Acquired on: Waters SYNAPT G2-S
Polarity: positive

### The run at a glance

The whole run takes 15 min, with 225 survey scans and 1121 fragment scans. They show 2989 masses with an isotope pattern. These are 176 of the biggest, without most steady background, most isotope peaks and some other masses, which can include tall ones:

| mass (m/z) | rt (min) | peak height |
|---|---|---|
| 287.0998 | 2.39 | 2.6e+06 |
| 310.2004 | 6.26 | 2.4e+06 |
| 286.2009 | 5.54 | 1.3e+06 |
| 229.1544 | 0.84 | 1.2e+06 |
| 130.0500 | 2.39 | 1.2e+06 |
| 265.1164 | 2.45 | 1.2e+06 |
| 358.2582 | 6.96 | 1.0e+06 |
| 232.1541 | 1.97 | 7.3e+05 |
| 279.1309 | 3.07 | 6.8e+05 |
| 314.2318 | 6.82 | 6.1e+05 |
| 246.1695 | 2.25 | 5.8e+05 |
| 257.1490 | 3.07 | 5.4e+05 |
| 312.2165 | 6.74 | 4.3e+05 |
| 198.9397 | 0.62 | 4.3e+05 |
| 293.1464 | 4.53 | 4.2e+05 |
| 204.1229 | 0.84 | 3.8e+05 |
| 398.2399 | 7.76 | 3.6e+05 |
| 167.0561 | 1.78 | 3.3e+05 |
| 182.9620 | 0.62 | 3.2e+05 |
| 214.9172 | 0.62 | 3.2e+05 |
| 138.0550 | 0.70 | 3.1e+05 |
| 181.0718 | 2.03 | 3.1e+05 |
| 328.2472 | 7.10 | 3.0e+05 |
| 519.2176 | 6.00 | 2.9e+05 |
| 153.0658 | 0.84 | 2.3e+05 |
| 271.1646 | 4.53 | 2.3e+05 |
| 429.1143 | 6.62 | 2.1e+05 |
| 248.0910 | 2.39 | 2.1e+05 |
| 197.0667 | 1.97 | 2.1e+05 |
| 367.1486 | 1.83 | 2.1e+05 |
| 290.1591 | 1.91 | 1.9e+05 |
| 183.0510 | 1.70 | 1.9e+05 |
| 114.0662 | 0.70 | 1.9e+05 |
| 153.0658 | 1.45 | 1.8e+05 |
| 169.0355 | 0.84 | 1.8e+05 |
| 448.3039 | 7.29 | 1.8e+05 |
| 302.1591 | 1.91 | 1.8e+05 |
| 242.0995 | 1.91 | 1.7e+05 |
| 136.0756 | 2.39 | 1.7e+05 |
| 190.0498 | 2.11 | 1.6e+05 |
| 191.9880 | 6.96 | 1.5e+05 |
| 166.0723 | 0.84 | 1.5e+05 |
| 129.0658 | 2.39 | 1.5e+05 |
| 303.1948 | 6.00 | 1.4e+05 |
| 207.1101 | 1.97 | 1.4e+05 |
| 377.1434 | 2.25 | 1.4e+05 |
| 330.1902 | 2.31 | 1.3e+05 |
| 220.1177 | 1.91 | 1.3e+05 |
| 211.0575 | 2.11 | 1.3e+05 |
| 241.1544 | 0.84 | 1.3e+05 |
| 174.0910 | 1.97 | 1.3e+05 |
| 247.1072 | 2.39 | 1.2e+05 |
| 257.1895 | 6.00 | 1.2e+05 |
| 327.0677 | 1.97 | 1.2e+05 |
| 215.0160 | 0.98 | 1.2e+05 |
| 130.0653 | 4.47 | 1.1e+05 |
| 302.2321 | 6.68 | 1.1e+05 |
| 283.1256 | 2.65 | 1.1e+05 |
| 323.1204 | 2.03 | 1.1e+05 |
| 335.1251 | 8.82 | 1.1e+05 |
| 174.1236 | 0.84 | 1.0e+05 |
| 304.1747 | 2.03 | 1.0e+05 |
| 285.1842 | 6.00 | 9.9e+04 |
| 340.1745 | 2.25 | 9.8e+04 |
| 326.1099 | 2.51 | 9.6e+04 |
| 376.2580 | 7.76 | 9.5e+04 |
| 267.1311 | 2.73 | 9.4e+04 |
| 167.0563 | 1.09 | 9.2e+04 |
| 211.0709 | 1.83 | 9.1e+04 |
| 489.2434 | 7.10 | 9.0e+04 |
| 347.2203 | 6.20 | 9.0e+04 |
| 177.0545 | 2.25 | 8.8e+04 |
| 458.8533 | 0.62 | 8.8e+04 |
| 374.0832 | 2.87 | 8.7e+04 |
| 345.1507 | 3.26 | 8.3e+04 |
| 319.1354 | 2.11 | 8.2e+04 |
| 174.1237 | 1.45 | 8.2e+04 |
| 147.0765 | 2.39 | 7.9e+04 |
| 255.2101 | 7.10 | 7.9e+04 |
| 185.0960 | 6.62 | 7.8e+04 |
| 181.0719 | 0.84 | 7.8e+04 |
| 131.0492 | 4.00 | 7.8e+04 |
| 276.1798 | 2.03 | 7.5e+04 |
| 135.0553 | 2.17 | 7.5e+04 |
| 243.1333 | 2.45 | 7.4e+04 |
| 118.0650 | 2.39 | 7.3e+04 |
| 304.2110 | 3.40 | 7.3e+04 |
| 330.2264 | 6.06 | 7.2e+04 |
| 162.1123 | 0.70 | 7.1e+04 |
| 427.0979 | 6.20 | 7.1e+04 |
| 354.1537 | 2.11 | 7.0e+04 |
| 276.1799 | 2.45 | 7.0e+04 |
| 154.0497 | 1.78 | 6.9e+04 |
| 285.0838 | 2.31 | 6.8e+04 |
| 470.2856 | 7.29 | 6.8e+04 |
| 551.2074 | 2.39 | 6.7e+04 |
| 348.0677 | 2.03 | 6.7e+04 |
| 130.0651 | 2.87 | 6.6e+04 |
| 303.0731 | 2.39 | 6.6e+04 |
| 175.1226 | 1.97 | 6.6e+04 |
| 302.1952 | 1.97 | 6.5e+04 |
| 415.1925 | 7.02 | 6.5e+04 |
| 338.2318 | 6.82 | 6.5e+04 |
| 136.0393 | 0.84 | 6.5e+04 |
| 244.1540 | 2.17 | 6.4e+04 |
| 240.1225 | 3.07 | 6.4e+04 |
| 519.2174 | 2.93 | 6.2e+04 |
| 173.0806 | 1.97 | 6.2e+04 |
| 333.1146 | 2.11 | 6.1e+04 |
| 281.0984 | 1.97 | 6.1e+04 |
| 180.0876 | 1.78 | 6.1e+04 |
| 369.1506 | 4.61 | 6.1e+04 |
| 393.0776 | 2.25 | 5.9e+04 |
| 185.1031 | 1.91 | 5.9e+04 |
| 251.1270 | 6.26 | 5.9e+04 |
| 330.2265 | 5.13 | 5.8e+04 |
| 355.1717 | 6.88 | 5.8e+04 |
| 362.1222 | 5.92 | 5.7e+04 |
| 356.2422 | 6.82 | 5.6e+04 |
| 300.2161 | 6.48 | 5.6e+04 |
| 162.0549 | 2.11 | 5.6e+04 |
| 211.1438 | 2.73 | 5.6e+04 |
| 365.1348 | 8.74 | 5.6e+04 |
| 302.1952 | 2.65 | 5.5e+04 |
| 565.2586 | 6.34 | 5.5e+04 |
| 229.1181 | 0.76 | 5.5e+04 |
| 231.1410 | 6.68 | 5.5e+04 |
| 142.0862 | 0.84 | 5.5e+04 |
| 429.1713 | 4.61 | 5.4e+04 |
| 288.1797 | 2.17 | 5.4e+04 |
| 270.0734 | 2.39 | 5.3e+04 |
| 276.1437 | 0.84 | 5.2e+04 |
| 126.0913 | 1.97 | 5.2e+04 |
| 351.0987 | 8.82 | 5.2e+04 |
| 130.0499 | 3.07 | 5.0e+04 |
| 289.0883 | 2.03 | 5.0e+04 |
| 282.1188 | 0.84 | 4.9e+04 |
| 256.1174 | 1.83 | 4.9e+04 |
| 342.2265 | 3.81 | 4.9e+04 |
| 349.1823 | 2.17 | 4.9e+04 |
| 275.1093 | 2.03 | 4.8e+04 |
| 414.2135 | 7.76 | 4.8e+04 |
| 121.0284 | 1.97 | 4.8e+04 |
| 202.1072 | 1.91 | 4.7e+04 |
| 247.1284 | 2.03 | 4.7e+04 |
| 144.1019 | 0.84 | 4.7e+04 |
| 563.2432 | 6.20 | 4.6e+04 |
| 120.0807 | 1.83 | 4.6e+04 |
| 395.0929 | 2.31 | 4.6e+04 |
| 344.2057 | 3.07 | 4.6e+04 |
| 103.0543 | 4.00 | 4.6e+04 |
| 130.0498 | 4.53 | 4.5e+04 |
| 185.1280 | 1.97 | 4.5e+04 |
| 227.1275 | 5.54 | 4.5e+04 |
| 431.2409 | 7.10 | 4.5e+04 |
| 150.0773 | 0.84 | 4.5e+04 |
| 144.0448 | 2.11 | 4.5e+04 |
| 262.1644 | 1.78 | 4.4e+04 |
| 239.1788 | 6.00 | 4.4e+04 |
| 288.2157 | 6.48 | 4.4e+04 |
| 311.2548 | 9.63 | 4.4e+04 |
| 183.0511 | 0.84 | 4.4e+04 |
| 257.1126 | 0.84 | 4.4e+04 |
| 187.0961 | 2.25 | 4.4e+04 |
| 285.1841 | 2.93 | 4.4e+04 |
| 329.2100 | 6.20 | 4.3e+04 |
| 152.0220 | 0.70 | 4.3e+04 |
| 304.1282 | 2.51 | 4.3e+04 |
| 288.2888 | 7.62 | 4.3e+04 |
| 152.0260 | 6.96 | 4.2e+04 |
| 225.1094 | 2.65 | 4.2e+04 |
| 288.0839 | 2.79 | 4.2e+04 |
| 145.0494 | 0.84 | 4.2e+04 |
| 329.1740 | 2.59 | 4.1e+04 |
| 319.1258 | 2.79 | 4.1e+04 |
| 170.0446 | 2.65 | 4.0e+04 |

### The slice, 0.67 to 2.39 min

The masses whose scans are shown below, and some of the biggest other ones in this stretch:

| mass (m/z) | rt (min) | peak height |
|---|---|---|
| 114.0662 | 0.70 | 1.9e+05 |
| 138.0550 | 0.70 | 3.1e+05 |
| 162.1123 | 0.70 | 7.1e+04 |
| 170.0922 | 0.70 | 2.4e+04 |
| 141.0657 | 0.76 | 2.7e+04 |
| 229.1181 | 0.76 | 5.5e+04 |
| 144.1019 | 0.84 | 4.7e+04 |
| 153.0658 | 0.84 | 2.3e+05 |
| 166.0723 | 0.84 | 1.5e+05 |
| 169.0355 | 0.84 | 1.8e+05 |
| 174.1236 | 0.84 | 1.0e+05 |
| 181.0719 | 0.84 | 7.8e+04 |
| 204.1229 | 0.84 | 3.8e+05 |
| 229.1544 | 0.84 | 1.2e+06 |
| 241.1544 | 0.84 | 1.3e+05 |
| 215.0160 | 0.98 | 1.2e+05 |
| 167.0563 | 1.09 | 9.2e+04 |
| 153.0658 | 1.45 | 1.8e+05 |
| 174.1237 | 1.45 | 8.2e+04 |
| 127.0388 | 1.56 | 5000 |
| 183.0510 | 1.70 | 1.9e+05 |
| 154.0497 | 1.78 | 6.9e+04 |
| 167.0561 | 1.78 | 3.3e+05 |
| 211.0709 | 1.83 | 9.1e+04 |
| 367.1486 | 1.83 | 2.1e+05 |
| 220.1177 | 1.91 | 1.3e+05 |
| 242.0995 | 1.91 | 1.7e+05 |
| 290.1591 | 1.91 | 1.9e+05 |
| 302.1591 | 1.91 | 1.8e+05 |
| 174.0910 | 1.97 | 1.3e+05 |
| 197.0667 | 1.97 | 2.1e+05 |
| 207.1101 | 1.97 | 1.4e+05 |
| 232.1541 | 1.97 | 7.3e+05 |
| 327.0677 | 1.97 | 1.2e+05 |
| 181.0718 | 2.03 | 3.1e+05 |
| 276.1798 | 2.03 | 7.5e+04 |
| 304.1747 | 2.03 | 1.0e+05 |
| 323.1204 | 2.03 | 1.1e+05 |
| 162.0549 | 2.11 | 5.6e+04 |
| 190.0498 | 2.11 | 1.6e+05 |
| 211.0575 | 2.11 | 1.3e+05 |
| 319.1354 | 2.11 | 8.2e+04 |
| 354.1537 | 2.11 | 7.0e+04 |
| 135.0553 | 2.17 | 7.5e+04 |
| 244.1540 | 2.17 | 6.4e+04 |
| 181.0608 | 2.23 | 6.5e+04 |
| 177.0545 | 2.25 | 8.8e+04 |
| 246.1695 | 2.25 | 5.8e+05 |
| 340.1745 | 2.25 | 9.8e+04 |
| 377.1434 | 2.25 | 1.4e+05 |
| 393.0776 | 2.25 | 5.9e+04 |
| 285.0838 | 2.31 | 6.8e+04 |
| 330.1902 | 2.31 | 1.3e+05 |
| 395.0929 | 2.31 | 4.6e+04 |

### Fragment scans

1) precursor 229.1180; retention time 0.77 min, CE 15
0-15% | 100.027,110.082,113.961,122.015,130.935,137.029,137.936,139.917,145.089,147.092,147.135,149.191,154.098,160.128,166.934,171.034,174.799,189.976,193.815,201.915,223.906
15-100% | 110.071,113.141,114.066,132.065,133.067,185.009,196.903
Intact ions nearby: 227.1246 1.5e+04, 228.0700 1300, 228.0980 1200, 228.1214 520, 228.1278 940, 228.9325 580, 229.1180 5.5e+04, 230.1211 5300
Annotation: Tentative composition C10H17N2O4+. This scan alone may not settle the call. Some main peaks are unassigned, so the spectrum may be mixed.

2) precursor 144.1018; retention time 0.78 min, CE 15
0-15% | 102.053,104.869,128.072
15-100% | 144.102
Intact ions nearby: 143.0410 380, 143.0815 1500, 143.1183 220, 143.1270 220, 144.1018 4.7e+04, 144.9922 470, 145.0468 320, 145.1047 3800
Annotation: The ion is C7H14NO2+.

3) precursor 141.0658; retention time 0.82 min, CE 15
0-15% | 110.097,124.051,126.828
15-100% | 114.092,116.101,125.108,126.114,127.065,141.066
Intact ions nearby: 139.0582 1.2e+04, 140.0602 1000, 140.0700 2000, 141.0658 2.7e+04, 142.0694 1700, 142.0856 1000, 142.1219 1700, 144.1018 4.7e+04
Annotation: Ion C6H9N2O2+, likely [M+H]+ of C6H8N2O2; structure open. Some main peaks are unassigned, so the spectrum may be mixed.

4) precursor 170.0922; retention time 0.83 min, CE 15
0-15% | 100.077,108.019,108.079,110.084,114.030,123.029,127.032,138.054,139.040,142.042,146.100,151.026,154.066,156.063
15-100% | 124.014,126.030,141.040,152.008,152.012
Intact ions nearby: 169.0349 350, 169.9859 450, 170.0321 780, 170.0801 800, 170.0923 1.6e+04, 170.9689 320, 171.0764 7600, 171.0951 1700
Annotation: Tentative composition C7H12N3O2+. Some main peaks are unassigned, so the spectrum may be mixed.

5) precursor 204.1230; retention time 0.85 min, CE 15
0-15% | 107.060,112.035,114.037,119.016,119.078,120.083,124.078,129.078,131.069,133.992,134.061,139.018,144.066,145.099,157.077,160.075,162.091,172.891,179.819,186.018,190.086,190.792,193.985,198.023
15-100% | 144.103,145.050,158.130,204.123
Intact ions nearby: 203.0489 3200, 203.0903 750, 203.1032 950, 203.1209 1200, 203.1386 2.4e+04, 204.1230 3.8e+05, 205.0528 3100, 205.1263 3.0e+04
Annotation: Tentative composition C9H18NO4+. Estimated probability 0.87.
Assigned peaks: m/z 131.069 C6H11O3+ (C3H7NO lost) | m/z 134.061 C8H8NO+ | m/z 144.066 C6H10NO3+ (C3H8O lost) | m/z 144.103 C7H14NO2+ (C2H4O2 lost) | m/z 145.050 C6H9O4+ (C3H9N lost) | m/z 204.123 precursor

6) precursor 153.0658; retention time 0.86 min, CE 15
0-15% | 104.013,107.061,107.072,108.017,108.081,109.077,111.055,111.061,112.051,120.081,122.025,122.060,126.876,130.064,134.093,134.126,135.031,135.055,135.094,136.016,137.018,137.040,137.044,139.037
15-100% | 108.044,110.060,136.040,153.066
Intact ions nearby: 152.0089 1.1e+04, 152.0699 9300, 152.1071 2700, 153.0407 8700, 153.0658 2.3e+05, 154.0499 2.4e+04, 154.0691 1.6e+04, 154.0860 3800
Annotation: [M+H]+ of C7H8N2O2, probably N1-Methyl-2-pyridone-5-carboxamide, Cn1cc(C(N)=O)ccc1=O. Estimated probability 0.81.
Structure candidates for C7H8N2O2 [M+H]+, most likely first: 81% N1-Methyl-2-pyridone-5-carboxamide, Cn1cc(C(N)=O)ccc1=O | 19% something else
Assigned peaks: m/z 108.044 C6H6NO+ (CH3NO lost) | m/z 110.060 C6H8NO+ (HNCO lost) | m/z 111.055 C5H7N2O+ (C2H2O lost) | m/z 122.025 C6H4NO2+ (CH5N lost) | m/z 135.055 C7H7N2O+ (H2O lost) | m/z 136.040 C7H6NO2+ (NH3 lost) | m/z 153.066 precursor

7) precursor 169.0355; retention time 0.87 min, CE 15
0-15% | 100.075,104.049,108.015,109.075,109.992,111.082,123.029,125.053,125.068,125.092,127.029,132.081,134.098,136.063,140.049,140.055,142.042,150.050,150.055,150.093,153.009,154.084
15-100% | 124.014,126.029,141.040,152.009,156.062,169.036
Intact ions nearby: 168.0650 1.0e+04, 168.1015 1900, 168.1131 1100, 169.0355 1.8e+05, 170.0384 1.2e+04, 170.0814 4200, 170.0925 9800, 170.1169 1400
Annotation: Ion C5H5N4O3+, likely [M+H]+ of C5H4N4O3; structure open. Estimated probability 0.96.
Structure candidates for C5H4N4O3 [M+H]+, most likely first: 41% Uric acid, O=c1[nH]c(=O)c2[nH]c(O)nc2[nH]1 | 9% 2,4-dihydro-1H-pyrazolo[4,3-d]pyrimidine-3,5,7-trione, O=c1[nH]c(=O)c2[nH][nH]c(=O)c2[nH]1 | 50% something else
Assigned peaks: m/z 123.029 C4H3N4O+ (CH2O2 lost) | m/z 124.014 C4H2N3O2+ (CH3NO lost) | m/z 126.029 C4H4N3O2+ (HNCO lost) | m/z 141.040 C4H5N4O2+ (CO lost) | m/z 169.036 precursor

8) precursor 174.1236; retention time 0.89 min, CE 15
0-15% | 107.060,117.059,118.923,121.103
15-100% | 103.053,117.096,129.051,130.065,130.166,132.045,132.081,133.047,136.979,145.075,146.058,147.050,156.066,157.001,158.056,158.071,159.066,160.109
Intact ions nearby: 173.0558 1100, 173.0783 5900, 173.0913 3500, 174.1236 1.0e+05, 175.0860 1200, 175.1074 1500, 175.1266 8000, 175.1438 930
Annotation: Unassigned.

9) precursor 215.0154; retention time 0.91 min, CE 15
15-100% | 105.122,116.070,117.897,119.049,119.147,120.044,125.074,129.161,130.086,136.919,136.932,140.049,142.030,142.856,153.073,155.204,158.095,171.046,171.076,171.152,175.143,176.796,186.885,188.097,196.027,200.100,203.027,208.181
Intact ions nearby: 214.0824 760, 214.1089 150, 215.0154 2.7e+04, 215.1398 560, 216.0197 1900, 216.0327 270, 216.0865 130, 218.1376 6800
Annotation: No annotation.

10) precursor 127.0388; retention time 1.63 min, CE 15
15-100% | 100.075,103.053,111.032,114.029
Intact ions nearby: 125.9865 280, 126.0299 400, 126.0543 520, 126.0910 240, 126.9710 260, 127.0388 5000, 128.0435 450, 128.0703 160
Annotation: Tentative composition C6H7O3+. Some main peaks are unassigned, so the spectrum may be mixed.

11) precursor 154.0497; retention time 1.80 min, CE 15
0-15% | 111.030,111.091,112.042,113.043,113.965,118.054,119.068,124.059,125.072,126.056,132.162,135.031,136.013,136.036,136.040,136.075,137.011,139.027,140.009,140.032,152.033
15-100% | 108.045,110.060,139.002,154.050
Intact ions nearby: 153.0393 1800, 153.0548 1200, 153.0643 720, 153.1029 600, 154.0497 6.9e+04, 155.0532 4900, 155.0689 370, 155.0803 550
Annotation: The ion is C7H8NO3+. Estimated probability 0.95.
Assigned peaks: m/z 108.045 C6H6NO+ (CH2O2 lost) | m/z 110.060 C6H8NO+ (CO2 lost) | m/z 126.056 C6H8NO2+ (CO lost) | m/z 136.040 C7H6NO2+ (H2O lost) | m/z 154.050 precursor

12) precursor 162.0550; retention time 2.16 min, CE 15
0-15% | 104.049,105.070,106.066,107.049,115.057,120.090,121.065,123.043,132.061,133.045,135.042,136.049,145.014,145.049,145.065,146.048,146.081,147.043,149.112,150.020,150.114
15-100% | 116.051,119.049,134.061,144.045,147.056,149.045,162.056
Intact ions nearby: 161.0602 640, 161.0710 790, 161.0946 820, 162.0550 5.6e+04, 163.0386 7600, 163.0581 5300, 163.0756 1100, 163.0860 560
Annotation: The ion is C9H8NO2+. Possibly formed in the source.

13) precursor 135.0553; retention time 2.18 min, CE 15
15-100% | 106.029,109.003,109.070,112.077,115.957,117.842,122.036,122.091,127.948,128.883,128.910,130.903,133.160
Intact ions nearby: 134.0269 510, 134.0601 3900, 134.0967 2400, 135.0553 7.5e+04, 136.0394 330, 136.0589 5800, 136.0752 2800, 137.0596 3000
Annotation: The ion is C7H7N2O+. This scan alone may not settle the call. Some main peaks are unassigned, so the spectrum may be mixed.

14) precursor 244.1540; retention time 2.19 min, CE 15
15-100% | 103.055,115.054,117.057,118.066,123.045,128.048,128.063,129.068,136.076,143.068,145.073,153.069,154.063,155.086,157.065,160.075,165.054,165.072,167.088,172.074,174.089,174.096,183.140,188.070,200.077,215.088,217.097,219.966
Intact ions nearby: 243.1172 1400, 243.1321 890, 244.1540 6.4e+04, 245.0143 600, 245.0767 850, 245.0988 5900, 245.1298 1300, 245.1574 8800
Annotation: Tentative composition C12H22NO4+. This scan alone may not settle the call. Some main peaks are unassigned, so the spectrum may be mixed.

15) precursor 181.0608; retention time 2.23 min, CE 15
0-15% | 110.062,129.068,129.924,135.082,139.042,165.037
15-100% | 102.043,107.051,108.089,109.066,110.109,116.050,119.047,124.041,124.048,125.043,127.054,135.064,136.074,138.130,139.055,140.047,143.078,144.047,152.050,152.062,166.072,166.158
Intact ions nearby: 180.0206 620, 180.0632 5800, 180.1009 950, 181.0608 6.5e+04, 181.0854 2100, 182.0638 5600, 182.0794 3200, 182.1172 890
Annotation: Tentative composition C8H9N2O3+. This scan alone may not settle the call. Some main peaks are unassigned, so the spectrum may be mixed.

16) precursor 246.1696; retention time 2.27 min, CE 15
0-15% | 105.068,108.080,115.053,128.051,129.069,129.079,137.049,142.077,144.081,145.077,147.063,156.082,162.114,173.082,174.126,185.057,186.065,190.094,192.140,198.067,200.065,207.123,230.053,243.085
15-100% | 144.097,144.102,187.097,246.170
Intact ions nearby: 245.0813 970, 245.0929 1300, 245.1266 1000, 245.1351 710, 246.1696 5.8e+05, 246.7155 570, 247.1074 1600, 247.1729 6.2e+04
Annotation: Tentative composition C12H24NO4+. This scan alone may not settle the call. Estimated probability 0.79.
Assigned peaks: m/z 108.080 C7H10N+ | m/z 129.069 C10H9+ | m/z 144.081 C10H10N+ | m/z 144.102 C7H14NO2+ | m/z 162.114 C7H16NO3+ (C5H8O lost) | m/z 173.082 C8H13O4+ (C4H11N lost) | m/z 187.097 C9H15O4+ (C3H9N lost) | m/z 246.170 precursor

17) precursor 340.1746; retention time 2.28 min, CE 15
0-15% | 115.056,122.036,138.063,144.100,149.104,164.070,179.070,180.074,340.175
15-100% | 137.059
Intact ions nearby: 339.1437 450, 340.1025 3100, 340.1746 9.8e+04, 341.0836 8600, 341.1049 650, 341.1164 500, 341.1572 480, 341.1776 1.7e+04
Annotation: Ion C17H26NO6+, likely [M+H]+ of C17H25NO6; structure open. Estimated probability 0.87.
Structure candidates for C17H25NO6 [M+H]+, most likely first: 15% COc1cc(CCC(=O)OC(CC(=O)[O-])C[N+](C)(C)C)ccc1O (in silico) | 85% something else
Assigned peaks: m/z 137.059 C8H9O2+ | m/z 164.070 C9H10NO2+ | m/z 179.070 C10H11O3+ | m/z 340.175 precursor

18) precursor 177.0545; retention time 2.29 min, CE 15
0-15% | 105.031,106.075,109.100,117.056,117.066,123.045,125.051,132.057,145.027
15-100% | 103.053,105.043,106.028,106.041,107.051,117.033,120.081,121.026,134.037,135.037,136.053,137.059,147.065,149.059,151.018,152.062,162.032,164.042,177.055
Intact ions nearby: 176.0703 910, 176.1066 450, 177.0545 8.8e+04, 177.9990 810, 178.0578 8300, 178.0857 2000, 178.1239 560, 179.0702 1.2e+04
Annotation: Neutral losses: CO to 149.059, C2H4O2 to 117.033. Candidate ion formulas, none certain: C10H9O3+ 0.94. If C10H9O3+: peaks explained: 149.059 C9H9O2+, 123.045 C7H7O2+, 117.033 C8H5O+, 103.053 C8H7+.

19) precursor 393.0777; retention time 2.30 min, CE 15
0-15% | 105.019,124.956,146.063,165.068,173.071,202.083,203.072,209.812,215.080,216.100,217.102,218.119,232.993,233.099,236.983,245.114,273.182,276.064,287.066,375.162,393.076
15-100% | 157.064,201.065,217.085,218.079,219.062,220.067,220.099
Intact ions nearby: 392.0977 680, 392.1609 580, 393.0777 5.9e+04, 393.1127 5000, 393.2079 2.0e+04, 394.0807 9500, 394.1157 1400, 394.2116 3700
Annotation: Candidate ion formulas, none certain: C14H21N2O7S2+ 0.17.

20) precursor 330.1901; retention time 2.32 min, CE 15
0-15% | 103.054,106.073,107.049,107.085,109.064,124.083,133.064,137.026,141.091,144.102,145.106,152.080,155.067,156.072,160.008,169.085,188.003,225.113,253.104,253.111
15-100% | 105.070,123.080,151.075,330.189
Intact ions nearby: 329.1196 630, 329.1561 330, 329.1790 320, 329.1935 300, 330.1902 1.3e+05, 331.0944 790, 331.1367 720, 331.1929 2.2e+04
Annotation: Tentatively the lipid CAR 9:2;O2 (C16H27NO6, [M+H]+). Estimated probability 0.57.
Assigned peaks: m/z 105.070 C8H9+ | m/z 109.064 C7H9O+ | m/z 123.080 C8H11O+ | m/z 133.064 C9H9O+ | m/z 144.102 C7H14NO2+ | m/z 151.075 C9H11O2+ | m/z 169.085 C9H13O3+ | m/z 330.189 precursor

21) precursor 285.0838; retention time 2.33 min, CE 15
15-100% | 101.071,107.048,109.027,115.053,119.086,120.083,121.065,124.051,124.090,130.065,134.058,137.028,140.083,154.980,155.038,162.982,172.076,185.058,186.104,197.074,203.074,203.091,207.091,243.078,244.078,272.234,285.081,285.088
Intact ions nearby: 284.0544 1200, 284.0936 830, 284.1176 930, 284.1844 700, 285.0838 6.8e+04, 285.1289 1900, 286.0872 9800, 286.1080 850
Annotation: Tentative composition C13H14N2NaO4+. This scan alone may not settle the call. Estimated probability 0.71.
Assigned peaks: m/z 101.071 C4H9N2O+ | m/z 107.048 C5H8NaO+ | m/z 119.086 C9H11+ | m/z 121.065 C8H9O+ | m/z 130.065 C9H8N+ | m/z 134.058 C6H9NNaO+ | m/z 172.076 C11H10NO+ | m/z 207.091 C12H12N2Na+ (CH2O4 lost) | m/z 243.078 C13H11N2O3+ | m/z 285.088 precursor

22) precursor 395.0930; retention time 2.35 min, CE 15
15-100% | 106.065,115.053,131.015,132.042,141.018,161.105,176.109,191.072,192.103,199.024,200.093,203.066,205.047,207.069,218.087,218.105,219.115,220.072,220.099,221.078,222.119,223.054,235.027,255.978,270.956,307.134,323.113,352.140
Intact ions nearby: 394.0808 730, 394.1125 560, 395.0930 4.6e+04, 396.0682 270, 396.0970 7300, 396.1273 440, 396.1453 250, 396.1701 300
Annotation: Tentative composition C16H20NaO10+. This scan alone may not settle the call. Some main peaks are unassigned, so the spectrum may be mixed.

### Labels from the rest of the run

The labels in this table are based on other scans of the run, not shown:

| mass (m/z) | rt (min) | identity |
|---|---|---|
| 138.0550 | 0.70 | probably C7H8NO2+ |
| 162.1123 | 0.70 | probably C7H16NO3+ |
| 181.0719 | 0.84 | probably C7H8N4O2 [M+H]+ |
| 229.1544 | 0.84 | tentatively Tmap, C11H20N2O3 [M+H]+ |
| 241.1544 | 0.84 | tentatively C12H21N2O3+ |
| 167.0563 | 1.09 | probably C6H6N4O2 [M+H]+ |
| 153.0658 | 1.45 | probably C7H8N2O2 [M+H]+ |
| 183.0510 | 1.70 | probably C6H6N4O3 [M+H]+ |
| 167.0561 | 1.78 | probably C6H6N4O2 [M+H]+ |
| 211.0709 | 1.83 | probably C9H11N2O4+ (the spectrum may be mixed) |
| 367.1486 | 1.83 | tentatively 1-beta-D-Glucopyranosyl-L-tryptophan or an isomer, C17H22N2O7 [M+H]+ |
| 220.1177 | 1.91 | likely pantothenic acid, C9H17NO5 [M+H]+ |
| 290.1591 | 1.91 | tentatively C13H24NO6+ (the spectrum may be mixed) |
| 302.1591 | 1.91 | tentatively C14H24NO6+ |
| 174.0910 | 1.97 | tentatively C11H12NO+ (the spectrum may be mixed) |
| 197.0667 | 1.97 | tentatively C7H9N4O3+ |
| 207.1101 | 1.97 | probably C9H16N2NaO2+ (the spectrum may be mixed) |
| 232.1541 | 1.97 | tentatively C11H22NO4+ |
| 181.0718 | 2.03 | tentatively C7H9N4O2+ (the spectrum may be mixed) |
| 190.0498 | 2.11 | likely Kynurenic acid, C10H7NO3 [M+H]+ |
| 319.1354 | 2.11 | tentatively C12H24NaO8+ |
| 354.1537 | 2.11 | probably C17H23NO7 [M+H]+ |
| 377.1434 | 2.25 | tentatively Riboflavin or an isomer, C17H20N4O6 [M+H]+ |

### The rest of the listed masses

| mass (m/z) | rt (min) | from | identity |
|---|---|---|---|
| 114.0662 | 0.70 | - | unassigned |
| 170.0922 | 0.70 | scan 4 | tentatively C7H12N3O2+ (the spectrum may be mixed) |
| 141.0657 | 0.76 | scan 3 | probably C6H8N2O2 [M+H]+ (the spectrum may be mixed) |
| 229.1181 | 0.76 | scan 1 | tentatively C10H17N2O4+ (the spectrum may be mixed) |
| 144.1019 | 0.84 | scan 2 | probably C7H14NO2+ |
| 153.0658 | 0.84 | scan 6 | likely N1-Methyl-2-pyridone-5-carboxamide, C7H8N2O2 [M+H]+ |
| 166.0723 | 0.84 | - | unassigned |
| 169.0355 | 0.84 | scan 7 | probably C5H4N4O3 [M+H]+ |
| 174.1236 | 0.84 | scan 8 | unassigned |
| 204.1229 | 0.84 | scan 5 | tentatively C9H18NO4+ |
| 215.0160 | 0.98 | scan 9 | unassigned |
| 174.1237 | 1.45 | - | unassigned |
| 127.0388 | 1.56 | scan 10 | tentatively C6H7O3+ (the spectrum may be mixed) |
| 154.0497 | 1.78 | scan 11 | C7H8NO3+ |
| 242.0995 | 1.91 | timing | probably [M+Na]+ of the molecule that gives 220.1177 (likely pantothenic acid) |
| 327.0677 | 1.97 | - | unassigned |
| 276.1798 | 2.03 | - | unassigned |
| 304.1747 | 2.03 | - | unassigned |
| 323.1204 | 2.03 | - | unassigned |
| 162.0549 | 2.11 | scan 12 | probably C9H8NO2+ |
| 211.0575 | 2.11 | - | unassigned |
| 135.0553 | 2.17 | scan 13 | probably C7H7N2O+ (the spectrum may be mixed) |
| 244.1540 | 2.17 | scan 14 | tentatively C12H22NO4+ (the spectrum may be mixed) |
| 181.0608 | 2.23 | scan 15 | tentatively C8H9N2O3+ (the spectrum may be mixed) |
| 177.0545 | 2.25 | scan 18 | unassigned |
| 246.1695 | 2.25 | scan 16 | tentatively C12H24NO4+ |
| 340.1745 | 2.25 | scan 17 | probably C17H25NO6 [M+H]+ |
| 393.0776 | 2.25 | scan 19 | unassigned |
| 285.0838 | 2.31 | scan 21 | tentatively C13H14N2NaO4+ |
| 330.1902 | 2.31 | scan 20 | tentatively CAR 9:2;O2, C16H27NO6 [M+H]+ |
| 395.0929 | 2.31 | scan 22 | tentatively C16H20NaO10+ (the spectrum may be mixed) |

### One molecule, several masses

- At 1.91 min, 2 masses probably come from one molecule, likely pantothenic acid (C9H17NO5): 220.1177 [M+H]+ and 242.0995 [M+Na]+.